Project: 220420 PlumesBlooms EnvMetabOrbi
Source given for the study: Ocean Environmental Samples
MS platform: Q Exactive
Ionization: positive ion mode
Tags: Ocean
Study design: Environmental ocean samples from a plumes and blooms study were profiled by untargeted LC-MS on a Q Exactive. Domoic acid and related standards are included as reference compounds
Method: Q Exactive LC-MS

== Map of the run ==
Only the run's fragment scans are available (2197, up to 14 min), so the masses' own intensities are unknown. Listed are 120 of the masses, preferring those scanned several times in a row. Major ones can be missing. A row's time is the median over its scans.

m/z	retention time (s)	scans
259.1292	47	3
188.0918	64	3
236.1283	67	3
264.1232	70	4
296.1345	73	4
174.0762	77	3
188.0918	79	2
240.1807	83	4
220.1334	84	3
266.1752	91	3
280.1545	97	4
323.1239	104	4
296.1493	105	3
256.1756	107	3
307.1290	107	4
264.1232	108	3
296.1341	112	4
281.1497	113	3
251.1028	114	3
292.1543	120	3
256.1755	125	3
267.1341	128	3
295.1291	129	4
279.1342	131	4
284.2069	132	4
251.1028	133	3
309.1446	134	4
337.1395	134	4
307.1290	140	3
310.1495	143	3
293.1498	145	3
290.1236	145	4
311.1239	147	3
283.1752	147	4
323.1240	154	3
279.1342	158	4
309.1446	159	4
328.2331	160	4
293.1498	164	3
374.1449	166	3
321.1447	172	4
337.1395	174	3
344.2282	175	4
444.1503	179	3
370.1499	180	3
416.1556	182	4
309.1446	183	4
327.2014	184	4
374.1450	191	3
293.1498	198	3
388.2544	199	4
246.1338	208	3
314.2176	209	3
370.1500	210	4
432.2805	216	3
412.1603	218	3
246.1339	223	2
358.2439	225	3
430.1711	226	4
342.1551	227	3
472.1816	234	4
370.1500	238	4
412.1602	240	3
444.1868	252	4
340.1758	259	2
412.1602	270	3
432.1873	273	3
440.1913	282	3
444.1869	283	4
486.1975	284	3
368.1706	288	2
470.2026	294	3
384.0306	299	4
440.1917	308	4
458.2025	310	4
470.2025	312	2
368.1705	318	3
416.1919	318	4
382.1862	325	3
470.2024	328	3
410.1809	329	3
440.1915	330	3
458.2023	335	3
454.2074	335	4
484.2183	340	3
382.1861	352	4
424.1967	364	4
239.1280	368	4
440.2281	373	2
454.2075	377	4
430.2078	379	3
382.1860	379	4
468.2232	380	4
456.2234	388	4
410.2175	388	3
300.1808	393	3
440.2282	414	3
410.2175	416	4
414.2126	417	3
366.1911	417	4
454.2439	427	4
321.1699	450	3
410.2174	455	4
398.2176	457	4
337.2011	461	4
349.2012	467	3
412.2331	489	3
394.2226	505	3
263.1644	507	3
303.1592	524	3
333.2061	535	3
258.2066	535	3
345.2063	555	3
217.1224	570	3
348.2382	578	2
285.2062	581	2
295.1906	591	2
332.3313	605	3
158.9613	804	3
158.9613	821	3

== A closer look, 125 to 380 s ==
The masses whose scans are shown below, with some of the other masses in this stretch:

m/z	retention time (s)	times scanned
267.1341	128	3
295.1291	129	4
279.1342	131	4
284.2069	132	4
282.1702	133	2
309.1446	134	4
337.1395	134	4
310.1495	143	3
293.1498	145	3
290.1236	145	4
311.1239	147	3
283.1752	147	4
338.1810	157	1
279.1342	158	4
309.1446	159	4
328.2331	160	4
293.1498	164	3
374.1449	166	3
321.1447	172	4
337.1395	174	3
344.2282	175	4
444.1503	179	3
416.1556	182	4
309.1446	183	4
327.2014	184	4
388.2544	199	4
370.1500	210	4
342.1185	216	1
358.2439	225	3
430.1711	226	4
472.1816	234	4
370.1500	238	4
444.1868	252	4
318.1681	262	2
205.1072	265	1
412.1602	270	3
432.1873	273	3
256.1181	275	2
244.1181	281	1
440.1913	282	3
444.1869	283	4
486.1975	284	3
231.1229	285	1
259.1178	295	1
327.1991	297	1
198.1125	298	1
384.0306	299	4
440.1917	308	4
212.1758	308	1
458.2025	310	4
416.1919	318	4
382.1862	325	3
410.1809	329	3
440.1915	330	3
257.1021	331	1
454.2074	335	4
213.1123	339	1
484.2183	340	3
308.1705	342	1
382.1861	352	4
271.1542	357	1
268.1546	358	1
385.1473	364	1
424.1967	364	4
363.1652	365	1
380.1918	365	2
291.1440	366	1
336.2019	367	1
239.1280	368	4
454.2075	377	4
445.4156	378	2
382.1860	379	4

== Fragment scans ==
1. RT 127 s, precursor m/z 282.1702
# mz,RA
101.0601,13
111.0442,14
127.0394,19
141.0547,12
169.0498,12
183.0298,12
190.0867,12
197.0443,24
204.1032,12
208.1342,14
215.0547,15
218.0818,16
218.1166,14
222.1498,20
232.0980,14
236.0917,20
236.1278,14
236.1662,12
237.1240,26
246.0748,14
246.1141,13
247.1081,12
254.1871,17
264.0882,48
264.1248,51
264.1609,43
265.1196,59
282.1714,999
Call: C15H24NO4+; most likely C15H23NO4 as [M+H]+. No structure assigned.

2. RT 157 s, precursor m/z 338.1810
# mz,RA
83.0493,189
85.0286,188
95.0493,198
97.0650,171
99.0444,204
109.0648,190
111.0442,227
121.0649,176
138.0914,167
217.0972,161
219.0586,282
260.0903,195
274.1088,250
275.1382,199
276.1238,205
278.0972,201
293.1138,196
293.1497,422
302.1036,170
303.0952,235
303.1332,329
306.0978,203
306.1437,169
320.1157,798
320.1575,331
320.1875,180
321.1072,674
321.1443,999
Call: Fragments with one fitting formula: 138.0914 C8H12NO+, 121.0649 C8H9O+, 111.0442 C6H7O2+, 109.0648 C7H9O+, 99.0444 C5H7O2+, 97.0650 C6H9O+, 95.0493 C6H7O+, 85.0286 C4H5O2+, 83.0493 C5H7O+. Formula: undetermined. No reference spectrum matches.

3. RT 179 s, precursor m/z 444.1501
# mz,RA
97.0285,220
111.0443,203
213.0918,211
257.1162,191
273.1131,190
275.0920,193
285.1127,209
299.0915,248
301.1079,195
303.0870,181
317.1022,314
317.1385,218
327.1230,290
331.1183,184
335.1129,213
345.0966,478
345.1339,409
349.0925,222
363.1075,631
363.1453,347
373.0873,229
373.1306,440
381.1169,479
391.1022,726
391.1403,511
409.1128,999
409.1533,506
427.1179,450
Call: C19H26NO11+; most likely C19H22O11 as [M+NH4]+. No structure assigned. (p = 0.96).
Annotated peaks:
  m/z 97.0285 C5H5O2+
  m/z 111.0443 C6H7O2+
  m/z 213.0918 C14H13O2+
  m/z 273.1131 C16H17O4+
  m/z 275.0920 C15H15O5+
  m/z 285.1127 C17H17O4+
  m/z 299.0915 C17H15O5+
  m/z 301.1079 C17H17O5+
  m/z 303.0870 C16H15O6+
  m/z 317.1022 C17H17O6+
  m/z 317.1385 C18H21O5+
  m/z 331.1183 C18H19O6+
  m/z 335.1129 C17H19O7+
  m/z 345.0966 C18H17O7+
  m/z 349.0925 C17H17O8+
  m/z 363.1075 C18H19O8+
  m/z 391.1022 C19H19O9+ loss of 2 H2O + NH3
  m/z 409.1128 C19H21O10+ loss of H2O + NH3

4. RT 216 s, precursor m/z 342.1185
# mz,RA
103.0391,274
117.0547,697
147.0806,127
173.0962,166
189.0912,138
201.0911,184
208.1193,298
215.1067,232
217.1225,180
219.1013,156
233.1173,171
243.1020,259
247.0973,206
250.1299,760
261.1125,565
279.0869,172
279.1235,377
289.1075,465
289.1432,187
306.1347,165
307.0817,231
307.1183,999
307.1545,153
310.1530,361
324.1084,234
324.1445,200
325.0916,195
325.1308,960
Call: Best ion formula, uncertain: C15H20NO8+.

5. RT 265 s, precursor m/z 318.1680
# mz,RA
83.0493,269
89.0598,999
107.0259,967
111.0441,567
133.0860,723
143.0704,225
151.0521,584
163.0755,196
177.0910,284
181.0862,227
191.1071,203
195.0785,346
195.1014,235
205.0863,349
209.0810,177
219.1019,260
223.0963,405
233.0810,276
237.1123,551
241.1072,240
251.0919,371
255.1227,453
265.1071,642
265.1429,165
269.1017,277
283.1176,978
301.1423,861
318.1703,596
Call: Composition C12H29ClNO6+; not identified further. (p = 0.92).
Annotated peaks:
  m/z 83.0493 C5H7O+
  m/z 89.0598 C4H9O2+
  m/z 107.0259 C4H8ClO+
  m/z 111.0441 C6H7O2+
  m/z 133.0860 C6H13O3+
  m/z 143.0704 C7H11O3+
  m/z 151.0521 C6H12ClO2+
  m/z 301.1423 C12H26ClO6+ loss of NH3
  m/z 318.1703 precursor

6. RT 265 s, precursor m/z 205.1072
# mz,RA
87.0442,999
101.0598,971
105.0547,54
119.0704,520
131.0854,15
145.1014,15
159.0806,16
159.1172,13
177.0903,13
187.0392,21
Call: C9H17O5+; most likely C9H16O5 as [M+H]+. No structure assigned. (p = 0.99).
Annotated peaks:
  m/z 87.0442 C4H7O2+
  m/z 101.0598 C5H9O2+
  m/z 105.0547 C4H9O3+
  m/z 119.0704 C5H11O3+ loss of C4H6O2

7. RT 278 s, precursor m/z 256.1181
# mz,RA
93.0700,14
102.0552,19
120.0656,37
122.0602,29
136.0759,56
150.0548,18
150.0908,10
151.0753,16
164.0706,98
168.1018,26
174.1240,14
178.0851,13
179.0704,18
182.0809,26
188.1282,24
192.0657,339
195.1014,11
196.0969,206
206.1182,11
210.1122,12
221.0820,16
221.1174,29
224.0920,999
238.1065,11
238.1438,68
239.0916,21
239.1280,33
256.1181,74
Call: C12H18NO5+; most likely C12H17NO5 as [M+H]+. No structure assigned. (p = 0.94).
Candidates for C12H17NO5 [M+H]+, with the chance of each:
  COC(=O)CCC1(C)C=C(CC(=O)OC)NC1=O (8%)
  COC(=O)C=C1CNC(=O)C1(C)CCC(=O)OC (6%)
  COC(=O)CCC1C(=O)NC2(C)OC(=O)CC12C (4%)
  other (82%)
Annotated peaks:
  m/z 136.0759 C8H10NO+
  m/z 164.0706 C9H10NO2+ loss of C3H8O3
  m/z 192.0657 C10H10NO3+
  m/z 196.0969 C10H14NO3+ loss of C2H4O2
  m/z 224.0920 C11H14NO4+ loss of CH4O
  m/z 256.1181 precursor

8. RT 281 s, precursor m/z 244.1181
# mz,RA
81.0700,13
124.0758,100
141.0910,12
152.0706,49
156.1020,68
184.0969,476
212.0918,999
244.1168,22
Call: C11H18NO5+; most likely C11H17NO5 as [M+H]+. No structure assigned. (p = 0.97).
Annotated peaks:
  m/z 124.0758 C7H10NO+
  m/z 152.0706 C8H10NO2+ loss of C3H8O3
  m/z 156.1020 C8H14NO2+ loss of C3H4O3
  m/z 184.0969 C9H14NO3+ loss of C2H4O2
  m/z 212.0918 C10H14NO4+ loss of CH4O
  m/z 244.1168 precursor

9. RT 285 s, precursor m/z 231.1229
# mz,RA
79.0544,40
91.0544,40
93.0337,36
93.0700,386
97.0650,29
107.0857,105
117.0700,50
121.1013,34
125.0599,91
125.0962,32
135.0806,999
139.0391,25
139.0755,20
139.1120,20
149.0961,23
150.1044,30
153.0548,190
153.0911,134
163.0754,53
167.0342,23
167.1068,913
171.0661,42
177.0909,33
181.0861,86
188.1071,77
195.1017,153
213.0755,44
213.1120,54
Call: C11H19O5+; most likely C11H18O5 as [M+H]+. No structure assigned. (p = 0.96).
Annotated peaks:
  m/z 93.0700 C7H9+
  m/z 107.0857 C8H11+
  m/z 117.0700 C9H9+
  m/z 125.0599 C7H9O2+
  m/z 135.0806 C9H11O+
  m/z 153.0548 C8H9O3+
  m/z 153.0911 C9H13O2+ loss of C2H6O3
  m/z 163.0754 C10H11O2+
  m/z 167.1068 C10H15O2+ loss of CH2O2 + H2O
  m/z 171.0661 C8H11O4+ loss of C3H8O
  m/z 181.0861 C10H13O3+
  m/z 195.1017 C11H15O3+ loss of 2 H2O
  m/z 213.1120 C11H17O4+ loss of H2O

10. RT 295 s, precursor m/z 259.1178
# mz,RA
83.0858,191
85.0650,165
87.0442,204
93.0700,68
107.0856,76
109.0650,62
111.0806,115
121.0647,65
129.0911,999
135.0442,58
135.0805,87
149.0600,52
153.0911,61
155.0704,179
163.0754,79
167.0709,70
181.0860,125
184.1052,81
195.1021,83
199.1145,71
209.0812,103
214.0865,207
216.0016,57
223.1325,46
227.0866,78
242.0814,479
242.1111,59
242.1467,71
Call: C12H19O6+; most likely C12H18O6 as [M+H]+. No structure assigned. (p = 0.97).
Candidates for C12H18O6 [M+H]+, with the chance of each:
  Trichocladinol H, COC(=O)C12C(C(C)=O)OC(CC(O)C1O)C2C (16%)
  other (84%)
Annotated peaks:
  m/z 83.0858 C6H11+
  m/z 85.0650 C5H9O+
  m/z 87.0442 C4H7O2+
  m/z 93.0700 C7H9+
  m/z 107.0856 C8H11+
  m/z 109.0650 C7H9O+
  m/z 111.0806 C7H11O+
  m/z 121.0647 C8H9O+
  m/z 129.0911 C7H13O2+
  m/z 135.0442 C8H7O2+
  m/z 135.0805 C9H11O+
  m/z 149.0600 C9H9O2+
  m/z 153.0911 C9H13O2+
  m/z 155.0704 C8H11O3+
  m/z 163.0754 C10H11O2+
  m/z 167.0709 C9H11O3+ loss of C3H8O3
  m/z 181.0860 C10H13O3+ loss of C2H6O3
  m/z 195.1021 C11H15O3+ loss of CH2O2 + H2O
  m/z 209.0812 C11H13O4+

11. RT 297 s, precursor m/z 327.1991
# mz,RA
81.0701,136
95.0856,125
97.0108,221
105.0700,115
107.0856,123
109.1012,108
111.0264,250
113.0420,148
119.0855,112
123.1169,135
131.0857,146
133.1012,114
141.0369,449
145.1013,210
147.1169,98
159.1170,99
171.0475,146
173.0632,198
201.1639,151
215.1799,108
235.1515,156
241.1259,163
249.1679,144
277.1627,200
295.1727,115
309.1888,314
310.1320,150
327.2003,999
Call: The ion is best explained as C18H31O3S+.
Annotated peaks:
  m/z 81.0701 C6H9+
  m/z 95.0856 C7H11+
  m/z 97.0108 C5H5S+
  m/z 105.0700 C8H9+
  m/z 107.0856 C8H11+
  m/z 109.1012 C8H13+
  m/z 111.0264 C6H7S+
  m/z 113.0420 C6H9S+
  m/z 119.0855 C9H11+
  m/z 123.1169 C9H15+
  m/z 131.0857 C10H11+
  m/z 133.1012 C10H13+
  m/z 141.0369 C7H9OS+
  m/z 145.1013 C11H13+
  m/z 147.1169 C11H15+
  m/z 159.1170 C12H15+
  m/z 171.0475 C8H11O2S+
  m/z 173.0632 C8H13O2S+
  m/z 201.1639 C15H21+
  m/z 215.1799 C16H23+
  m/z 235.1515 C15H23S+ loss of C3H8O3
  m/z 241.1259 C13H21O2S+ loss of C5H10O
  m/z 249.1679 C16H25S+ loss of C2H6O3
  m/z 277.1627 C17H25OS+
  m/z 295.1727 C17H27O2S+ loss of CH4O
  m/z 309.1888 C18H29O2S+ loss of H2O
  m/z 327.2003 precursor

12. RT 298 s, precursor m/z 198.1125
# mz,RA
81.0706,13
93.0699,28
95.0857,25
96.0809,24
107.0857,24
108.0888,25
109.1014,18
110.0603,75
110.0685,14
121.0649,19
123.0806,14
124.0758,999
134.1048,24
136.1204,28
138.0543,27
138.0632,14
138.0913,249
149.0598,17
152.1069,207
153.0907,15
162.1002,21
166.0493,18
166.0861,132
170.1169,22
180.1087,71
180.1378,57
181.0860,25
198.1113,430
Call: Composition C10H16NO3+; not identified further. (p = 0.99).
Annotated peaks:
  m/z 110.0603 C6H8NO+ loss of C4H8O2
  m/z 124.0758 C7H10NO+ loss of C3H6O2
  m/z 138.0913 C8H12NO+ loss of C2H4O2
  m/z 152.1069 C9H14NO+ loss of CH2O2
  m/z 166.0861 C9H12NO2+ loss of CH4O
  m/z 198.1113 precursor

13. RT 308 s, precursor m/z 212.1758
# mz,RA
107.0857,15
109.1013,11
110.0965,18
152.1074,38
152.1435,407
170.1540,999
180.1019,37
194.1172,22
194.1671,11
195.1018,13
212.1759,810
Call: C11H22N3O+; most likely C11H21N3O as [M+H]+. No structure assigned. (p = 0.82).
Annotated peaks:
  m/z 152.1435 C10H18N+ loss of CH4N2O
  m/z 170.1540 C10H20NO+ loss of CH2N2
  m/z 212.1759 precursor

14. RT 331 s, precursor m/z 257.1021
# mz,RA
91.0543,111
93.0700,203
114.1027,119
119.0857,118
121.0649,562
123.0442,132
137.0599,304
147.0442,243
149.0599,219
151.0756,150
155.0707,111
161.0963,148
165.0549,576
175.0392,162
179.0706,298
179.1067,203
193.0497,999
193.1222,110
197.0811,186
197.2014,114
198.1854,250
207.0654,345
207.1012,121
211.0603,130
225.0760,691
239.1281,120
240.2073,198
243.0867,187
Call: C12H17O6+; most likely C12H16O6 as [M+H]+. No structure assigned. (p = 0.98).
Annotated peaks:
  m/z 91.0543 C7H7+
  m/z 93.0700 C7H9+
  m/z 119.0857 C9H11+
  m/z 121.0649 C8H9O+
  m/z 123.0442 C7H7O2+
  m/z 137.0599 C8H9O2+
  m/z 147.0442 C9H7O2+
  m/z 149.0599 C9H9O2+
  m/z 151.0756 C9H11O2+
  m/z 155.0707 C8H11O3+
  m/z 161.0963 C11H13O+ loss of CH4O5
  m/z 165.0549 C9H9O3+ loss of C3H8O3
  m/z 175.0392 C10H7O3+
  m/z 179.0706 C10H11O3+ loss of C2H6O3
  m/z 179.1067 C11H15O2+ loss of CH2O4
  m/z 193.0497 C10H9O4+
  m/z 197.0811 C10H13O4+ loss of C2H4O2
  m/z 207.0654 C11H11O4+
  m/z 211.0603 C10H11O5+ loss of C2H6O
  m/z 225.0760 C11H13O5+ loss of CH4O
  m/z 243.0867 C11H15O6+ loss of CH2

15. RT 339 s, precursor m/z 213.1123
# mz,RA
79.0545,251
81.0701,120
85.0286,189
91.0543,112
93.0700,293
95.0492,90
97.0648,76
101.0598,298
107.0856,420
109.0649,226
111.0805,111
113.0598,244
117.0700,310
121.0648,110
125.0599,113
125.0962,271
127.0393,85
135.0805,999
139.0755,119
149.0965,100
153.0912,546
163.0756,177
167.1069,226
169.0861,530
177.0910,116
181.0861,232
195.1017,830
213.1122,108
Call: Composition C11H17O4+; not identified further. (p = 1.00).
Annotated peaks:
  m/z 79.0545 C6H7+
  m/z 81.0701 C6H9+
  m/z 85.0286 C4H5O2+
  m/z 91.0543 C7H7+
  m/z 93.0700 C7H9+
  m/z 95.0492 C6H7O+
  m/z 97.0648 C6H9O+
  m/z 101.0598 C5H9O2+
  m/z 107.0856 C8H11+
  m/z 109.0649 C7H9O+
  m/z 111.0805 C7H11O+
  m/z 113.0598 C6H9O2+
  m/z 117.0700 C9H9+
  m/z 121.0648 C8H9O+ loss of C3H8O3
  m/z 125.0599 C7H9O2+ loss of C4H8O2
  m/z 125.0962 C8H13O+ loss of C3H4O3
  m/z 127.0393 C6H7O3+ loss of C5H10O
  m/z 135.0805 C9H11O+ loss of C2H6O3
  m/z 139.0755 C8H11O2+ loss of C3H6O2
  m/z 149.0965 C10H13O+ loss of CH2O2 + H2O
  m/z 153.0912 C9H13O2+ loss of C2H4O2
  m/z 163.0756 C10H11O2+
  m/z 167.1069 C10H15O2+ loss of CH2O2
  m/z 169.0861 C9H13O3+ loss of C2H4O
  m/z 177.0910 C11H13O2+ loss of 2 H2O
  m/z 181.0861 C10H13O3+ loss of CH4O
  m/z 195.1017 C11H15O3+ loss of H2O
  m/z 213.1122 precursor

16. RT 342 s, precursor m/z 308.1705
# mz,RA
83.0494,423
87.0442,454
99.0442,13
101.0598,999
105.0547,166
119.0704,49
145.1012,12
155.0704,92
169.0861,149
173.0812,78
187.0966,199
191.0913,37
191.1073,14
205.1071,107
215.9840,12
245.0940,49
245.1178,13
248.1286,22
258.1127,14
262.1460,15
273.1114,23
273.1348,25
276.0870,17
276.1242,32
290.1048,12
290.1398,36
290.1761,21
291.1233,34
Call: C13H26NO7+; most likely C13H22O7 as [M+NH4]+. No structure assigned. (p = 0.99).
Candidates for C13H22O7 [M+NH4]+, with the chance of each:
  COC(=O)CC(C)OC(=O)CC(C)OC(=O)CC(C)O (13%)
  3-[3-(4-hydroxybutanoyloxy)pentanoyloxy]butanoic acid, CCC(CC(=O)OC(C)CC(=O)O)OC(=O)CCCO (4%)
  other (83%)
Annotated peaks:
  m/z 83.0494 C5H7O+
  m/z 87.0442 C4H7O2+
  m/z 101.0598 C5H9O2+
  m/z 105.0547 C4H9O3+
  m/z 119.0704 C5H11O3+
  m/z 155.0704 C8H11O3+
  m/z 169.0861 C9H13O3+
  m/z 173.0812 C8H13O4+
  m/z 187.0966 C9H15O4+
  m/z 205.1071 C9H17O5+

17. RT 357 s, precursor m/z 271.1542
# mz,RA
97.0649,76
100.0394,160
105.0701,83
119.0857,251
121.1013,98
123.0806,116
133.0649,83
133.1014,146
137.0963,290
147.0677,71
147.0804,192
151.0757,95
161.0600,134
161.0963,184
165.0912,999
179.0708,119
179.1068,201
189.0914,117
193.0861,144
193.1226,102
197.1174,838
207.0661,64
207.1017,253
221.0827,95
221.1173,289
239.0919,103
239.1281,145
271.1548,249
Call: Composition C14H23O5+; not identified further. (p = 1.00).
Annotated peaks:
  m/z 97.0649 C6H9O+
  m/z 105.0701 C8H9+
  m/z 119.0857 C9H11+
  m/z 121.1013 C9H13+
  m/z 123.0806 C8H11O+
  m/z 133.0649 C9H9O+
  m/z 133.1014 C10H13+
  m/z 137.0963 C9H13O+
  m/z 147.0804 C10H11O+
  m/z 151.0757 C9H11O2+
  m/z 161.0963 C11H13O+
  m/z 165.0912 C10H13O2+
  m/z 179.1068 C11H15O2+ loss of C3H8O3
  m/z 189.0914 C12H13O2+
  m/z 193.0861 C11H13O3+
  m/z 193.1226 C12H17O2+ loss of C2H6O3
  m/z 197.1174 C11H17O3+ loss of C3H6O2
  m/z 207.1017 C12H15O3+
  m/z 221.1173 C13H17O3+
  m/z 239.1281 C13H19O4+ loss of CH4O
  m/z 271.1548 precursor

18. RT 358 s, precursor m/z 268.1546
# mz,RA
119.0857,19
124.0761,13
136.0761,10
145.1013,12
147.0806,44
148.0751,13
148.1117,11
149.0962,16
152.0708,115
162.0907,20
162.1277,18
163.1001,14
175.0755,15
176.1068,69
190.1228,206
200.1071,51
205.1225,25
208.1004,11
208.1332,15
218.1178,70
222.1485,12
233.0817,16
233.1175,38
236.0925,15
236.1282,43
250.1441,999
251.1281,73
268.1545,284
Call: Composition C14H22NO4+; not identified further. (p = 1.00).
Annotated peaks:
  m/z 147.0806 C10H11O+
  m/z 152.0708 C8H10NO2+
  m/z 176.1068 C11H14NO+ loss of C3H8O3
  m/z 190.1228 C12H16NO+ loss of C2H6O3
  m/z 200.1071 C13H14NO+
  m/z 218.1178 C13H16NO2+
  m/z 236.1282 C13H18NO3+ loss of CH4O
  m/z 250.1441 C14H20NO3+ loss of H2O
  m/z 251.1281 C14H19O4+ loss of NH3
  m/z 268.1545 precursor

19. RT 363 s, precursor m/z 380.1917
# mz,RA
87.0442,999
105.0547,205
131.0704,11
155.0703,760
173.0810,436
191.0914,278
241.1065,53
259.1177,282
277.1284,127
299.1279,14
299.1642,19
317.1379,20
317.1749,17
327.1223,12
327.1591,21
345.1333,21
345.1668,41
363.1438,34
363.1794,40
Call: [M+NH4]+ of C16H26O9, probably CC(O)CC(=O)OC(C)CC(=O)OC(C)CC(=O)OC(C)CC(=O)O. (p = 0.71). Class: Carboxylic acids and derivatives.
Candidates for C16H26O9 [M+NH4]+, with the chance of each:
  CC(O)CC(=O)OC(C)CC(=O)OC(C)CC(=O)OC(C)CC(=O)O (71%)
  other (29%)
Annotated peaks:
  m/z 87.0442 C4H7O2+
  m/z 105.0547 C4H9O3+
  m/z 155.0703 C8H11O3+
  m/z 173.0810 C8H13O4+
  m/z 191.0914 C8H15O5+
  m/z 259.1177 C12H19O6+
  m/z 277.1284 C12H21O7+

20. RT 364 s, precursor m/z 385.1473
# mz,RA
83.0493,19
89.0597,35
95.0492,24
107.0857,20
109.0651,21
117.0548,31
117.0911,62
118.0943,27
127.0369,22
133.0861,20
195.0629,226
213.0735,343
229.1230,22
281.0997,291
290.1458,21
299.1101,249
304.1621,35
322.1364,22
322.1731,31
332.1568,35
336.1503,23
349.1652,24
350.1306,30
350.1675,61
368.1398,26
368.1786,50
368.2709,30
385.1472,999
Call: Elutes with scan 19, and the two masses fit one molecule, C16H26O9, as [M+NH4]+ there and [M+Na]+ here. That would make the ion C16H26NaO9+.
Candidates for C16H26O9 [M+Na]+, with the chance of each:
  CC(O)CC(=O)OC(C)CC(=O)OC(C)CC(=O)OC(C)CC(=O)O (46%)
  CCC(O)C(=O)OC(CC)C(=O)OC(CC)C(=O)OC(CC)C(=O)O (4%)
  other (50%)
Annotated peaks:
  m/z 83.0493 C5H7O+
  m/z 89.0597 C4H9O2+
  m/z 95.0492 C6H7O+
  m/z 107.0857 C8H11+
  m/z 109.0651 C7H9O+
  m/z 117.0548 C5H9O3+
  m/z 117.0911 C6H13O2+
  m/z 127.0369 C4H8NaO3+
  m/z 133.0861 C6H13O3+
  m/z 195.0629 C8H12NaO4+
  m/z 213.0735 C8H14NaO5+
  m/z 229.1230 C15H17O2+
  m/z 281.0997 C12H18NaO6+
  m/z 299.1101 C12H20NaO7+ loss of C4H6O2
  m/z 385.1472 precursor

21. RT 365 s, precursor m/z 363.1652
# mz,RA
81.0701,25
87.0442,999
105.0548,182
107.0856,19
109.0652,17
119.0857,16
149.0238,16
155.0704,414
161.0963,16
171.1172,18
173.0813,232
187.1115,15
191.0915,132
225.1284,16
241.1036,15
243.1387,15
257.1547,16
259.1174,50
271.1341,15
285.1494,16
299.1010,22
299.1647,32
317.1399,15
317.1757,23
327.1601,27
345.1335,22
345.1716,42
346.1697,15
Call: Comes out with scan 19, and the two masses fit one molecule, C16H26O9, as [M+NH4]+ there and [M+H]+ here. The ion is then C16H27O9+.
Candidates for C16H26O9 [M+H]+, with the chance of each:
  CC(O)CC(=O)OC(C)CC(=O)OC(C)CC(=O)OC(C)CC(=O)O (50%)
  other (50%)
Annotated peaks:
  m/z 87.0442 C4H7O2+
  m/z 105.0548 C4H9O3+
  m/z 155.0704 C8H11O3+
  m/z 173.0813 C8H13O4+
  m/z 191.0915 C8H15O5+
  m/z 259.1174 C12H19O6+

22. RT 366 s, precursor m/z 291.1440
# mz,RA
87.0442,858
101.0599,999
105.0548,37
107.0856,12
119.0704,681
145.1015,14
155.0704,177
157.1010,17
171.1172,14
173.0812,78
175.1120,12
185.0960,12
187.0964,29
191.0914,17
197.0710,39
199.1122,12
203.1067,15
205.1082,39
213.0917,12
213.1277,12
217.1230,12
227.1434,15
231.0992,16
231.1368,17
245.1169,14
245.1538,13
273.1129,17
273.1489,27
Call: C13H23O7+; most likely C13H22O7 as [M+H]+. No structure assigned. (p = 0.98).
Annotated peaks:
  m/z 87.0442 C4H7O2+
  m/z 101.0599 C5H9O2+
  m/z 119.0704 C5H11O3+
  m/z 155.0704 C8H11O3+
  m/z 173.0812 C8H13O4+

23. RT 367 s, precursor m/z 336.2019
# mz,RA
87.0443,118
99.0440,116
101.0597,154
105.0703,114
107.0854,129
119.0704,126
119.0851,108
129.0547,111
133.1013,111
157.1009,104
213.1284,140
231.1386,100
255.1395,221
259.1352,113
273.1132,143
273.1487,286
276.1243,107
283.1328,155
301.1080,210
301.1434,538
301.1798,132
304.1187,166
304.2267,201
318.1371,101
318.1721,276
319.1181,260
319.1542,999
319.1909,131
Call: Best ion formula, uncertain: C15H30NO7+. This ion alone may not settle the call. Some main peaks are unassigned, so the spectrum may be mixed.

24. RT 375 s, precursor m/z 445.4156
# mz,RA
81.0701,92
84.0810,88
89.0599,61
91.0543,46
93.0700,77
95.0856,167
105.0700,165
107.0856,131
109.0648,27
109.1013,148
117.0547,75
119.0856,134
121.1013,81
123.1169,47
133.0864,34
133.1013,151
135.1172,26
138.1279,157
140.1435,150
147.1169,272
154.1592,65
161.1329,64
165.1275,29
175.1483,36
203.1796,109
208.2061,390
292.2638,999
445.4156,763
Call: C29H53N2O+; most likely C29H52N2O as [M+H]+. No structure assigned. (p = 0.94).
Annotated peaks:
  m/z 81.0701 C6H9+
  m/z 84.0810 C5H10N+
  m/z 91.0543 C7H7+
  m/z 93.0700 C7H9+
  m/z 95.0856 C7H11+
  m/z 105.0700 C8H9+
  m/z 107.0856 C8H11+
  m/z 109.1013 C8H13+
  m/z 119.0856 C9H11+
  m/z 121.1013 C9H13+
  m/z 123.1169 C9H15+
  m/z 133.1013 C10H13+
  m/z 138.1279 C9H16N+
  m/z 140.1435 C9H18N+
  m/z 147.1169 C11H15+
  m/z 154.1592 C10H20N+
  m/z 161.1329 C12H17+
  m/z 203.1796 C15H23+
  m/z 208.2061 C14H26N+
  m/z 292.2638 C19H34NO+
  m/z 445.4156 precursor

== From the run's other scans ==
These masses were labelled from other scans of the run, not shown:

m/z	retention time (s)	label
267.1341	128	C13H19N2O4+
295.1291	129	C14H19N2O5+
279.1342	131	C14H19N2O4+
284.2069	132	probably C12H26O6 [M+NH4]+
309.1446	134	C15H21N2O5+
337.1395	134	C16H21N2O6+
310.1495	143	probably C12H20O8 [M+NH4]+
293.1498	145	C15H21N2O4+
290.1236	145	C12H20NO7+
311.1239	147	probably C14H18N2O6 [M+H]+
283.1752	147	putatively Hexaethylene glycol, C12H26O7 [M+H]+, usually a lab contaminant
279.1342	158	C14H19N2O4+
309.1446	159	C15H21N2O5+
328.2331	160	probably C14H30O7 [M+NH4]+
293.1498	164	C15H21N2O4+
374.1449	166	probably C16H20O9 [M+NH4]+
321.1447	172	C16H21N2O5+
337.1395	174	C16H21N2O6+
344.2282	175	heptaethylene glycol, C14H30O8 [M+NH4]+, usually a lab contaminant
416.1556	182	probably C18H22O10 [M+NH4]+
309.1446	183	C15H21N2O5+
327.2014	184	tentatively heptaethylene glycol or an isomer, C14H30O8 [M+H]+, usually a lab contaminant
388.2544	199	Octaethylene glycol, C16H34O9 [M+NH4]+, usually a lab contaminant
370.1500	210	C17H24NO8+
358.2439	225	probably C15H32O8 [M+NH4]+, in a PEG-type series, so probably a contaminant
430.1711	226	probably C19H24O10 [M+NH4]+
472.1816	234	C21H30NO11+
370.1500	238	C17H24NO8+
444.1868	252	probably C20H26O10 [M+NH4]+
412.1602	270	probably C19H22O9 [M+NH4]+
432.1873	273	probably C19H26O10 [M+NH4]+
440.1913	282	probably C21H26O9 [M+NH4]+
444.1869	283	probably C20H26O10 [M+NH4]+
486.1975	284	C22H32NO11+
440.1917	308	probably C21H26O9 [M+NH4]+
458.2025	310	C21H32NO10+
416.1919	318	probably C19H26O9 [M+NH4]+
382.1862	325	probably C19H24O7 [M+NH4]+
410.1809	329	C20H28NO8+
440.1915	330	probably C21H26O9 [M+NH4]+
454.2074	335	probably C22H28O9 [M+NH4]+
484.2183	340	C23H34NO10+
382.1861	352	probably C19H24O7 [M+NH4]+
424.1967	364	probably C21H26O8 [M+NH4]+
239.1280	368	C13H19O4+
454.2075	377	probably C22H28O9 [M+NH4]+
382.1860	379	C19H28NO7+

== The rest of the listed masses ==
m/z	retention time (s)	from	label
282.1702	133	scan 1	probably C15H23NO4 [M+H]+
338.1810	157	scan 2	no label
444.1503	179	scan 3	probably C19H22O11 [M+NH4]+
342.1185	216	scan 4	tentatively C15H20NO8+
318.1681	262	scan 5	C12H29ClNO6+
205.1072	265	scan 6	probably C9H16O5 [M+H]+
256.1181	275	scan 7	probably C12H17NO5 [M+H]+
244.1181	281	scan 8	probably C11H17NO5 [M+H]+
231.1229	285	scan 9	probably C11H18O5 [M+H]+
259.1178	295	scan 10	probably C12H18O6 [M+H]+
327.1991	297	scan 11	C18H31O3S+
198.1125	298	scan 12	C10H16NO3+
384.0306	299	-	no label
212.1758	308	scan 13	probably C11H21N3O [M+H]+
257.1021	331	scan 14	probably C12H16O6 [M+H]+
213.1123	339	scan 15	C11H17O4+
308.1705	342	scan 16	probably C13H22O7 [M+NH4]+
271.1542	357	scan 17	C14H23O5+
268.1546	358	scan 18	C14H22NO4+
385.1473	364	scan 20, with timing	probably [M+Na]+ of the molecule that gives 380.1918 (C16H26O9)
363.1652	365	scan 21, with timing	probably [M+H]+ of the molecule that gives 380.1918 (C16H26O9)
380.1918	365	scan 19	likely CC(O)CC(=O)OC(C)CC(=O)OC(C)CC(=O)OC(C)CC(=O)O, C16H26O9 [M+NH4]+
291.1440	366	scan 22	probably C13H22O7 [M+H]+
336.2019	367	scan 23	tentatively C15H30NO7+ (the spectrum may be mixed)
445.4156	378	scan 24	probably C29H52N2O [M+H]+

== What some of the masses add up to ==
- At 365 s, 3 masses probably come from one molecule, likely CC(O)CC(=O)OC(C)CC(=O)OC(C)CC(=O)OC(C)CC(=O)O (C16H26O9): 380.1918 [M+NH4]+, 363.1652 [M+H]+ and 385.1473 [M+Na]+.